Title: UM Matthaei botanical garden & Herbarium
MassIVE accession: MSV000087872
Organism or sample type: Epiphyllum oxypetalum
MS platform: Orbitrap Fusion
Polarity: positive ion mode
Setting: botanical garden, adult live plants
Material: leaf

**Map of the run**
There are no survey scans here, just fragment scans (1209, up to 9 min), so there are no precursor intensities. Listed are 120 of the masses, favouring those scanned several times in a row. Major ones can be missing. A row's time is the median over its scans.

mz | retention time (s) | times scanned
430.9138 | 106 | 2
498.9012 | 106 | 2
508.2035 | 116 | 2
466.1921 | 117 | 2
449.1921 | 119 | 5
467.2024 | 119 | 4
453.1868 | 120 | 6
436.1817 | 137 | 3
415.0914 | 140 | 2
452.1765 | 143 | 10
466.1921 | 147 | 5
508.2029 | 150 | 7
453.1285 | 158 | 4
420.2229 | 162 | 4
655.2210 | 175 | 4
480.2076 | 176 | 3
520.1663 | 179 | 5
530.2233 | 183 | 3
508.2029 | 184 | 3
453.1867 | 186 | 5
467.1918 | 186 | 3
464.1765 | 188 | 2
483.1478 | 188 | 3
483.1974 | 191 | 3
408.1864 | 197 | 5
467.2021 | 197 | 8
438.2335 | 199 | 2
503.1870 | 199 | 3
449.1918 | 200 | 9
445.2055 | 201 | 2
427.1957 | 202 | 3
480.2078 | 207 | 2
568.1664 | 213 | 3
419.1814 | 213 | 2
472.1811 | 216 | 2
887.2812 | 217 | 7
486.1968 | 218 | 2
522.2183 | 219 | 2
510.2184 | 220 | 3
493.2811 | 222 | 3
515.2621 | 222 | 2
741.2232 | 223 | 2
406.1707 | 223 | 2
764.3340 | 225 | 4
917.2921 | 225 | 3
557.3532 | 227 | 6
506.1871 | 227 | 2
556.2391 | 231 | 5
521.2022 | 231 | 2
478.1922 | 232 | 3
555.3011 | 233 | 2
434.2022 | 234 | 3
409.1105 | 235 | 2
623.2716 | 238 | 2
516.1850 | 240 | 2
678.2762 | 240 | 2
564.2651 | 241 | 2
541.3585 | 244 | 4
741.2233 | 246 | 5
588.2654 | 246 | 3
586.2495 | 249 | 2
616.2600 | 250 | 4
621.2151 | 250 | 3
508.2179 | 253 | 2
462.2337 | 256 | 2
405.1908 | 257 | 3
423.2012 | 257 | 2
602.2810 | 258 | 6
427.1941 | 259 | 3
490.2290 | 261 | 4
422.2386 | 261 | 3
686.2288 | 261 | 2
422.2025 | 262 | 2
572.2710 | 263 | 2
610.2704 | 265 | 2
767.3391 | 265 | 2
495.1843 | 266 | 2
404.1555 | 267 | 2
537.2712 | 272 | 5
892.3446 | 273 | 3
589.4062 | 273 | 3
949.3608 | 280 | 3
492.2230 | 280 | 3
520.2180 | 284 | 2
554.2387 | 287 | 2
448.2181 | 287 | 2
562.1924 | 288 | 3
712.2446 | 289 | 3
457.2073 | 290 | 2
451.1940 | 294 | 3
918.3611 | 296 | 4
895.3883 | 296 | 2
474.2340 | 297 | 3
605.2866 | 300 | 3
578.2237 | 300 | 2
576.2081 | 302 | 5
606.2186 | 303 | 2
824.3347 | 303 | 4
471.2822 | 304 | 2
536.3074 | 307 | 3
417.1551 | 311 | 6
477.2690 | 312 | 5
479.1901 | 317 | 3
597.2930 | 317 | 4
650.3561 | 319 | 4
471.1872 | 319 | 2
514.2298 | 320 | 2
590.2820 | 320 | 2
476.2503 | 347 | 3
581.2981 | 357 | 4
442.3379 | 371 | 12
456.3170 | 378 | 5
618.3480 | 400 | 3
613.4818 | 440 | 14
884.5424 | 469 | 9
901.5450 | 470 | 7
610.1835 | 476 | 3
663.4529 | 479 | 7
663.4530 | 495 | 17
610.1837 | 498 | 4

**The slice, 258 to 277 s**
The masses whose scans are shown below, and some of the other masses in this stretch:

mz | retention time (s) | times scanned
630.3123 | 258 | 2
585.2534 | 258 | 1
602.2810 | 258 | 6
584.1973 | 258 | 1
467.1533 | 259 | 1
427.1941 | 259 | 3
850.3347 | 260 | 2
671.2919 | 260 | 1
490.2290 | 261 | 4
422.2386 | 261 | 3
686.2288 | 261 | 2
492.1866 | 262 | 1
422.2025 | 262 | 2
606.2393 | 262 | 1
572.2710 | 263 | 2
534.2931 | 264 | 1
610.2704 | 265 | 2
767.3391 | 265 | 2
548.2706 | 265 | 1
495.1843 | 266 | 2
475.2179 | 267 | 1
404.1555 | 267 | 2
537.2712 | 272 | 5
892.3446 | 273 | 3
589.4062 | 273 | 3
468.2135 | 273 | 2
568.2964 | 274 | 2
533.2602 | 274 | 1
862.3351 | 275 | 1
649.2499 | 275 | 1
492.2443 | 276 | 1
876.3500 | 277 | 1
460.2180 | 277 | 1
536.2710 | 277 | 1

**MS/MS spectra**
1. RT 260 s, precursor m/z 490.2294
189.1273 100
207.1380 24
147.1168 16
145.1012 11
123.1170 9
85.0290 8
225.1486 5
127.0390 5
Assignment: C22H36NO11+; most likely C22H32O11 as [M+NH4]+. No structure assigned.

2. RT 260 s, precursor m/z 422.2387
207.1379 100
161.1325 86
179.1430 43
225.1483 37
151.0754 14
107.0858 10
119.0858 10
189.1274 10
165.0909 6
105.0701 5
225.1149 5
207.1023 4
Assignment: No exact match. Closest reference: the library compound, CC1=C(COC2OC(CO)C(O)C(O)C2O)C(C(CO)C(=O)O)CC1 ([M+NH4]+ 380.1915), shifted by +42.0470 (+C3H6). Likely C19H32O9, observed as [M+NH4]+. The formula is firmer than the structure.

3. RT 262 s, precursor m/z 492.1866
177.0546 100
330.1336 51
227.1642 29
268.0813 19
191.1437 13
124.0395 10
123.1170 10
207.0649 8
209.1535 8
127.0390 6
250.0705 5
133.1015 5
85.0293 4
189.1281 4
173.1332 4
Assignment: Losses from the precursor: C6H10O5 to 330.1336. Best ion formula, uncertain: C24H30NO10+.

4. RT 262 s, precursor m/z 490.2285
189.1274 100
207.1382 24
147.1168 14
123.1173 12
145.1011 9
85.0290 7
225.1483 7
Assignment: C22H36NO11+; most likely C22H32O11 as [M+NH4]+. No structure assigned.

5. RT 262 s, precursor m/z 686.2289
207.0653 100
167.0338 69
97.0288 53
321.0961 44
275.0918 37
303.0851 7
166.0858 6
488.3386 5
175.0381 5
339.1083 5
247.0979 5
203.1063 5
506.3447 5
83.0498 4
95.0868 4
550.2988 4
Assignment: C30H40NO17+; most likely C30H36O17 as [M+NH4]+. No structure assigned. Class: Tannins.

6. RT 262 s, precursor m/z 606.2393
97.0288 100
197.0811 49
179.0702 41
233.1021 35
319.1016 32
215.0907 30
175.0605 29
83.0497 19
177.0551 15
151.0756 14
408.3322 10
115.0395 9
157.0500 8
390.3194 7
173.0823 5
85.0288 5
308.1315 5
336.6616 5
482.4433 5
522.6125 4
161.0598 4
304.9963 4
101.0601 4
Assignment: Best ion formula, uncertain: C26H40NO15+.

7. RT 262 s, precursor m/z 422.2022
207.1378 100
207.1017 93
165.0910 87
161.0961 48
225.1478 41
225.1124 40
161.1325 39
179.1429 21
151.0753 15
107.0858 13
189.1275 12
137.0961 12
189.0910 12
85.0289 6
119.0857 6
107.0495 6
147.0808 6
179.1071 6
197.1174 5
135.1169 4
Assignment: C18H32NO10+; most likely C18H28O10 as [M+NH4]+. No structure assigned.

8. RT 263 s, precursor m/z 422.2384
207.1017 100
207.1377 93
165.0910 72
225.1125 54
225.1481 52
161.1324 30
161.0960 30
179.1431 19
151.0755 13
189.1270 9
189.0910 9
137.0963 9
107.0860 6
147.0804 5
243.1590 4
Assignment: C19H36NO9+; most likely C19H32O9 as [M+NH4]+. No structure assigned.

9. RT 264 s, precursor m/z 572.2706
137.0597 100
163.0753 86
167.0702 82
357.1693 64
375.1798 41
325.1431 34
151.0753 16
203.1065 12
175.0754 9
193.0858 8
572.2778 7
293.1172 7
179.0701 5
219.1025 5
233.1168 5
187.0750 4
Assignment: C27H42NO12+; most likely C27H38O12 as [M+NH4]+. No structure assigned.
Ranked candidates for C27H38O12 [M+NH4]+: COc1cc(CC(COC2OC(CO)C(O)C(O)C2O)C(CO)Cc2cc(OC)c(O)c(OC)c2)ccc1O (in silico), p=0.11; COc1cc(CC(CO)C(COC2OC(CO)C(O)C(O)C2O)Cc2cc(OC)c(O)c(OC)c2)ccc1O (in silico), p=0.06; not listed, p=0.83

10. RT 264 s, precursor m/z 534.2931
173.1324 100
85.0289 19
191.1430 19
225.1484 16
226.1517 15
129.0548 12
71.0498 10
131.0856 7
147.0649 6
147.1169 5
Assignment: Low-mass fragments fit 173.1324 C13H17+, 131.0856 C10H11+, 129.0548 C6H9O3+, 85.0289 C4H5O2+, 71.0498 C4H7O+. Formula candidates: C25H44NO11+ 0.19. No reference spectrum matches.

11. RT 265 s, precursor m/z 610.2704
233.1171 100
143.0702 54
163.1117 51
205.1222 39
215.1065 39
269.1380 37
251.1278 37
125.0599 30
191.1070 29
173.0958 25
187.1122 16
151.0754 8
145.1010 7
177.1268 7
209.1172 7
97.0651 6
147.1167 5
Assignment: C26H44NO15+; most likely C26H40O15 as [M+NH4]+. No structure assigned.

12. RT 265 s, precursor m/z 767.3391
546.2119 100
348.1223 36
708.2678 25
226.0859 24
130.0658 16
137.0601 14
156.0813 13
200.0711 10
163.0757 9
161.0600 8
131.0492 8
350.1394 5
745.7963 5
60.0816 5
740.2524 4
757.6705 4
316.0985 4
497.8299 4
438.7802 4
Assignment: Losses from the precursor: C3H9N to 708.2678. Low-mass fragments fit 156.0813 C11H10N+, 137.0601 C8H9O2+, 130.0658 C9H8N+. Formula: undetermined. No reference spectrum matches.

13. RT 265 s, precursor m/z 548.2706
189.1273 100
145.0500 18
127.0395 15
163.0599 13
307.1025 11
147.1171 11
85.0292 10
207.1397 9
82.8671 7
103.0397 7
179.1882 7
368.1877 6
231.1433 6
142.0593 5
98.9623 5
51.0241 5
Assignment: Best ion formula, uncertain: C25H42NO12+.

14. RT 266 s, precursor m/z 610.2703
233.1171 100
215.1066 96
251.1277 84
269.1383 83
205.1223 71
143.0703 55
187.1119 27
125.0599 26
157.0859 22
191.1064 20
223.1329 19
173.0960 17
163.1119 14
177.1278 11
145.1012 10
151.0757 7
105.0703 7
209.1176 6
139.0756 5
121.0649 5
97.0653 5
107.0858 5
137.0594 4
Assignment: Composition C26H44NO15+; not identified further.

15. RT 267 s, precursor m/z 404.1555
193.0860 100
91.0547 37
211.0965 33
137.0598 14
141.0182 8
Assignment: C17H26NO10+; most likely C17H22O10 as [M+NH4]+. No structure assigned. Class: Organooxygen compounds.
Ranked candidates for C17H22O10 [M+NH4]+: O=C(Cc1ccccc1)OCC(CO)OC1OC(C(=O)O)C(O)C(O)C1O (in silico), p=0.07; O=C(Cc1ccccc1)OCC(O)COC1OC(C(=O)O)C(O)C(O)C1O (in silico), p=0.04; not listed, p=0.89

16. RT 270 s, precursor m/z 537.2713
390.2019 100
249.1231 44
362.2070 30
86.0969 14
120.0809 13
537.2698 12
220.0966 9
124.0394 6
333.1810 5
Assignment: C29H37N4O6+; most likely C29H36N4O6 as [M+H]+. No structure assigned. Class: Carboxylic acids and derivatives.

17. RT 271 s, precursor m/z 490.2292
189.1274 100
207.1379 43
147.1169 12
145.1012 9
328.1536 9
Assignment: C22H36NO11+; most likely C22H32O11 as [M+NH4]+. No structure assigned.

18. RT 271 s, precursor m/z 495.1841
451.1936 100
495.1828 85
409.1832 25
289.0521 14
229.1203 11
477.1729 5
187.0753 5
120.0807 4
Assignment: Comes out with scan 1, and together they fit one molecule, C22H32O11, as [M+NH4]+ there and [M+Na]+ here. So this ion is probably C22H32NaO11+.

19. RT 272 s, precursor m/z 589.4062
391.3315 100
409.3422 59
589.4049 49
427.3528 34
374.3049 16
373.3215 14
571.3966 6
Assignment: Losses from the precursor: C6H10O5 to 427.3528, C6H12O6 to 409.3422. Formula: undetermined. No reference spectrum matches.

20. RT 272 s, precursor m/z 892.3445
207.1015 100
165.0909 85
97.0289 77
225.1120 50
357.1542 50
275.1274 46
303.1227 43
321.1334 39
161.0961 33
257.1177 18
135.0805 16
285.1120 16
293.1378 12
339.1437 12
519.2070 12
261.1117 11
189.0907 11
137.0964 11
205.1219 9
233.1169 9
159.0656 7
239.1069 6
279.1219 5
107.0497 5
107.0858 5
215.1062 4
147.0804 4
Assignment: Low-mass fragments fit 137.0964 C9H13O+, 135.0805 C9H11O+, 97.0289 C5H5O2+. Formula: undetermined. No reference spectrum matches.

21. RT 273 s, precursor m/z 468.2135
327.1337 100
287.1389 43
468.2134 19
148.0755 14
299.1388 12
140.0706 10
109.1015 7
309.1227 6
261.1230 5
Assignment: Formula only (level 4): C25H29N3O6, [M+H]+.

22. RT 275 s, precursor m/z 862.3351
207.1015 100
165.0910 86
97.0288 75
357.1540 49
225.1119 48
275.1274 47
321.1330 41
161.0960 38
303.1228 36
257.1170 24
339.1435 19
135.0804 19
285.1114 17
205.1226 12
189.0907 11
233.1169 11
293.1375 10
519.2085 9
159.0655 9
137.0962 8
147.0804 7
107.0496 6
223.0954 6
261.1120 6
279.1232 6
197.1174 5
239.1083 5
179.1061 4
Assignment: Best ion formula, uncertain: C38H56NO21+.

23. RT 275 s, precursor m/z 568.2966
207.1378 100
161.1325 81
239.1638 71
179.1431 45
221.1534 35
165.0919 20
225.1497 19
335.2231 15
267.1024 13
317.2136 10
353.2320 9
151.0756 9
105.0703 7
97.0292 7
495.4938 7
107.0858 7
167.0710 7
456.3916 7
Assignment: C25H46NO13+; most likely C25H42O13 as [M+NH4]+. No structure assigned.

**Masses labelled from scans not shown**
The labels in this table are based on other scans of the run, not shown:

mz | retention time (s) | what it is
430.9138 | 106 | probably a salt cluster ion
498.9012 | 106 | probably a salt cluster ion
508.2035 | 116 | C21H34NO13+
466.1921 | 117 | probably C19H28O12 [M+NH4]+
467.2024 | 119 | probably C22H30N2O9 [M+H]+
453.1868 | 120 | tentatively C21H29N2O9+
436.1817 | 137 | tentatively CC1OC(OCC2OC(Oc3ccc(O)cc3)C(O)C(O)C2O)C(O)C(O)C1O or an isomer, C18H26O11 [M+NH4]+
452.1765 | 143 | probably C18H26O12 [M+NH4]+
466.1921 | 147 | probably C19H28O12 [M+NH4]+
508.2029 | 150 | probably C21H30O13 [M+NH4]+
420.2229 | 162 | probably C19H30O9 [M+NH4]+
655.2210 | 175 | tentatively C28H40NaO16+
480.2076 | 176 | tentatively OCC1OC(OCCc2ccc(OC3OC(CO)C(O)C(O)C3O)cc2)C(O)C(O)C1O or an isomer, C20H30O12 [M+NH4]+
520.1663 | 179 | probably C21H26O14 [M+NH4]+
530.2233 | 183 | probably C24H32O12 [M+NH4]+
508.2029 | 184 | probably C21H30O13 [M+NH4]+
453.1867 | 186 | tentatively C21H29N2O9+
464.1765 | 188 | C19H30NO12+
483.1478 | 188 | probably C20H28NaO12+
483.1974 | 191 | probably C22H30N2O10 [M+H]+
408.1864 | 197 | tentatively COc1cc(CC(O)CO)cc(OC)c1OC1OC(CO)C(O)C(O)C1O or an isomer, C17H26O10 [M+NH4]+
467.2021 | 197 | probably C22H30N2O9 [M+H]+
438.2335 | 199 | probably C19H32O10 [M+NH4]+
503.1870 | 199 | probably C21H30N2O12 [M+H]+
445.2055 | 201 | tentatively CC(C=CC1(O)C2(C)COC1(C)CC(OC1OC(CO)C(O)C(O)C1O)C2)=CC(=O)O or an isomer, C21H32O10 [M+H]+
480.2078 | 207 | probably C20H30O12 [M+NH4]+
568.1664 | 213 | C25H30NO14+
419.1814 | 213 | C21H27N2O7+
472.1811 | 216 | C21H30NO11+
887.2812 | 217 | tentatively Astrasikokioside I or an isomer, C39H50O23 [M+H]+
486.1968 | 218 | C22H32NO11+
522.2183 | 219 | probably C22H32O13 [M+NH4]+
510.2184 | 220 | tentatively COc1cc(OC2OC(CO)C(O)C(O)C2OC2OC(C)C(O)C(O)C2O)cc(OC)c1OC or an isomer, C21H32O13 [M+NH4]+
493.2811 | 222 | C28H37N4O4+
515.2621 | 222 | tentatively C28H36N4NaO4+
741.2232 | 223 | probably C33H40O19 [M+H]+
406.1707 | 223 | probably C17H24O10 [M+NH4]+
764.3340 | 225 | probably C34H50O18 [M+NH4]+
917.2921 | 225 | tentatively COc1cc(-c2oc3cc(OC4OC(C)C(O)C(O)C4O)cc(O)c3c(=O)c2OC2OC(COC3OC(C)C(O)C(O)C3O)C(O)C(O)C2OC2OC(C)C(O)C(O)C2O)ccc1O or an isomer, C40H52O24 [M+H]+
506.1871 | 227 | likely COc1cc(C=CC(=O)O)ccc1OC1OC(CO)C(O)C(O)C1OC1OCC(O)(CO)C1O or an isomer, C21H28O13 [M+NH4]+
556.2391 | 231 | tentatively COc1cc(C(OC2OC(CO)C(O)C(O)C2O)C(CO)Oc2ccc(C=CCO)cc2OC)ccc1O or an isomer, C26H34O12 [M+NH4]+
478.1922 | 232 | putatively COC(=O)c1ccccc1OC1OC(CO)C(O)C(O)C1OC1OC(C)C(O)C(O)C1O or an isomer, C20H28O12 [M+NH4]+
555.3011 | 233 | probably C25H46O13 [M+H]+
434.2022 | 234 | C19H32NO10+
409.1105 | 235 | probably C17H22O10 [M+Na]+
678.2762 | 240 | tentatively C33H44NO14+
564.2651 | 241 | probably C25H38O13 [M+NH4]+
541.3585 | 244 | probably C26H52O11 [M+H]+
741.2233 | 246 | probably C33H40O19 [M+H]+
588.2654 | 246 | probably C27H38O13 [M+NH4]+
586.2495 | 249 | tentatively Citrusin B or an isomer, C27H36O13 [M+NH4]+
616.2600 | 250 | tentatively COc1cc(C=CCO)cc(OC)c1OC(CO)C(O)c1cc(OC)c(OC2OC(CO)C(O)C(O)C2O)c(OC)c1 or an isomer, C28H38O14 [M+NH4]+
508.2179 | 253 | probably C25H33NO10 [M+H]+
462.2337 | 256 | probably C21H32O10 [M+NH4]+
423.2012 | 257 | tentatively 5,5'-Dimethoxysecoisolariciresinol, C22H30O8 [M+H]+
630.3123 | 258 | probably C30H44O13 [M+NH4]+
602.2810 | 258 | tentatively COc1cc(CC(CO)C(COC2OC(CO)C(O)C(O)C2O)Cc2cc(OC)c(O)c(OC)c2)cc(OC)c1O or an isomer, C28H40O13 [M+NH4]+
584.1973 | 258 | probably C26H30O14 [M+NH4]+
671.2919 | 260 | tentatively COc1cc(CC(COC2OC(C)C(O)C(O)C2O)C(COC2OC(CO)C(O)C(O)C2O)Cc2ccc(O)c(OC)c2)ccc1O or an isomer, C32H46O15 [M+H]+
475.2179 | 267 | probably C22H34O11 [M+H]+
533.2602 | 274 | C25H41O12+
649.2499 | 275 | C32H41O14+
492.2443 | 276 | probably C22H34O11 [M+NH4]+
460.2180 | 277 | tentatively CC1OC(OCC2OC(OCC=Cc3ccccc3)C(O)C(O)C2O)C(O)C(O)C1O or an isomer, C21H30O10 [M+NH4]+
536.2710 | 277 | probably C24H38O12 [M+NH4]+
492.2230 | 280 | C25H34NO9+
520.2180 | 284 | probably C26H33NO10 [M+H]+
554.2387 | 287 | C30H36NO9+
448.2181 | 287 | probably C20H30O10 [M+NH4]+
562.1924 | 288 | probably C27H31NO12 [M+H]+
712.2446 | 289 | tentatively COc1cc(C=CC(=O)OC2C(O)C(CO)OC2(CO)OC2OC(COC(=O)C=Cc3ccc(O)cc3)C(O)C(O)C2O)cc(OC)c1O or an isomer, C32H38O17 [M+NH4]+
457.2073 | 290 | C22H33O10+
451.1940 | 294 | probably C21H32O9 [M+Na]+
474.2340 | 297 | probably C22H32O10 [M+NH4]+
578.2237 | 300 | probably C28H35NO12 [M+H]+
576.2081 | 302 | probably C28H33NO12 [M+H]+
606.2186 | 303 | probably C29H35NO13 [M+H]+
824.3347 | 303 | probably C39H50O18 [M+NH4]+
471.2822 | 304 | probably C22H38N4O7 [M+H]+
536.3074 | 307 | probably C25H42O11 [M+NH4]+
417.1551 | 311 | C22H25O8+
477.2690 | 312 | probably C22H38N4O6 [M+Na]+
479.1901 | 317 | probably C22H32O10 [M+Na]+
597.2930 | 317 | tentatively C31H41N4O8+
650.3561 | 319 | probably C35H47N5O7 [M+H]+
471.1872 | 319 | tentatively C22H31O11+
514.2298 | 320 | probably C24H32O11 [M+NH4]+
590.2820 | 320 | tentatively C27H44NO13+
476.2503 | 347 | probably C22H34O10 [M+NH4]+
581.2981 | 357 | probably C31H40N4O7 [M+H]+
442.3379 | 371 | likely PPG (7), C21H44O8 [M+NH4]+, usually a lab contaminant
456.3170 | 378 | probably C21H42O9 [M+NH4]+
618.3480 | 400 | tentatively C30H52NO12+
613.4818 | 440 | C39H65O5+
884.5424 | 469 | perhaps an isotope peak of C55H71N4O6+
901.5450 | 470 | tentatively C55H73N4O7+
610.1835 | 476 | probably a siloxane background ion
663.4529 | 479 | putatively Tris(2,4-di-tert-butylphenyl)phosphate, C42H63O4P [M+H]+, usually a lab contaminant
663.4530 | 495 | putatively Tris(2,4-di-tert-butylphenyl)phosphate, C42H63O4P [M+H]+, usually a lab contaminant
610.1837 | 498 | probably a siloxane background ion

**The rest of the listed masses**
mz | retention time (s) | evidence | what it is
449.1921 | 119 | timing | probably [M+H-H2O]+ of the molecule that gives 467.2024 (C22H30N2O9)
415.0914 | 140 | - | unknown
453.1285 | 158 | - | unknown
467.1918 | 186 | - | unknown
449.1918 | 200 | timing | probably [M+H-H2O]+ of the molecule that gives 467.2021 (C22H30N2O9)
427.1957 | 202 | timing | probably [M+H-H2O]+ of the molecule that gives 445.2055 (C21H32O10)
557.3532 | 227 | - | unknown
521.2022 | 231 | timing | probably [M+H-H2O]+ of the molecule that gives 556.2391 (C26H34O12)
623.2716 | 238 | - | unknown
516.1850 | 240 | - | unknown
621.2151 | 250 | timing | probably [M+Na]+ of the molecule that gives 616.2600 (C28H38O14)
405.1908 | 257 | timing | probably [M+H-H2O]+ of the molecule that gives 423.2012 (tentatively 5,5'-Dimethoxysecoisolariciresinol)
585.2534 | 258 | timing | probably [M+H]+ of the molecule that gives 602.2810 (C28H40O13)
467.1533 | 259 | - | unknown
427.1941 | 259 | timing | probably [M+Na]+ of the molecule that gives 422.2386 (C19H32O9)
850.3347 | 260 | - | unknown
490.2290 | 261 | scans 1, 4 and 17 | probably C22H32O11 [M+NH4]+
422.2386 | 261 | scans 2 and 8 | probably C19H32O9 [M+NH4]+
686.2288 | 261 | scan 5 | probably C30H36O17 [M+NH4]+
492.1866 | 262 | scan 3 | tentatively C24H30NO10+
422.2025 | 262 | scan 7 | probably C18H28O10 [M+NH4]+
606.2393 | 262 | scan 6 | tentatively C26H40NO15+
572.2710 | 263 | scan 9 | probably C27H38O12 [M+NH4]+
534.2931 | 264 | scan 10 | unknown
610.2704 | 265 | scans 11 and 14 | probably C26H40O15 [M+NH4]+
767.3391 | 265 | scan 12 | unknown
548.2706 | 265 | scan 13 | tentatively C25H42NO12+
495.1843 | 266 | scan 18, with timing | probably [M+Na]+ of the molecule that gives 490.2290 (C22H32O11)
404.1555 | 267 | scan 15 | probably C17H22O10 [M+NH4]+
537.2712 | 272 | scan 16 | probably C29H36N4O6 [M+H]+
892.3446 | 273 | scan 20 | unknown
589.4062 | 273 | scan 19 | unknown
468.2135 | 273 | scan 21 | probably C25H29N3O6 [M+H]+
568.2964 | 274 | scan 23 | probably C25H42O13 [M+NH4]+
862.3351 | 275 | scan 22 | tentatively C38H56NO21+
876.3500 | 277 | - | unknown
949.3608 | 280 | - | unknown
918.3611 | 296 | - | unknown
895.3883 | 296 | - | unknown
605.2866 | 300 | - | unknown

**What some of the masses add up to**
- At 119 s, 2 masses probably come from one molecule, C22H30N2O9: 467.2024 [M+H]+ and 449.1921 [M+H-H2O]+.
- At 197 s, 2 masses probably come from one molecule, C22H30N2O9: 467.2021 [M+H]+ and 449.1918 [M+H-H2O]+.
- At 201 s, 2 masses probably come from one molecule, tentatively CC(C=CC1(O)C2(C)COC1(C)CC(OC1OC(CO)C(O)C(O)C1O)C2)=CC(=O)O or an isomer (C21H32O10): 445.2055 [M+H]+ and 427.1957 [M+H-H2O]+.
- At 231 s, 2 masses probably come from one molecule, tentatively COc1cc(C(OC2OC(CO)C(O)C(O)C2O)C(CO)Oc2ccc(C=CCO)cc2OC)ccc1O or an isomer (C26H34O12): 556.2391 [M+NH4]+ and 521.2022 [M+H-H2O]+.
- At 250 s, 2 masses probably come from one molecule, tentatively COc1cc(C=CCO)cc(OC)c1OC(CO)C(O)c1cc(OC)c(OC2OC(CO)C(O)C(O)C2O)c(OC)c1 or an isomer (C28H38O14): 616.2600 [M+NH4]+ and 621.2151 [M+Na]+.
- At 257 s, 2 masses probably come from one molecule, tentatively 5,5'-Dimethoxysecoisolariciresinol (C22H30O8): 423.2012 [M+H]+ and 405.1908 [M+H-H2O]+.
- At 258 s, 2 masses probably come from one molecule, tentatively COc1cc(CC(CO)C(COC2OC(CO)C(O)C(O)C2O)Cc2cc(OC)c(O)c(OC)c2)cc(OC)c1O or an isomer (C28H40O13): 602.2810 [M+NH4]+ and 585.2534 [M+H]+.
- At 261 s, 2 masses probably come from one molecule, C22H32O11: 490.2290 [M+NH4]+ and 495.1843 [M+Na]+.
- At 261 s, 2 masses probably come from one molecule, C19H32O9: 422.2386 [M+NH4]+ and 427.1941 [M+Na]+.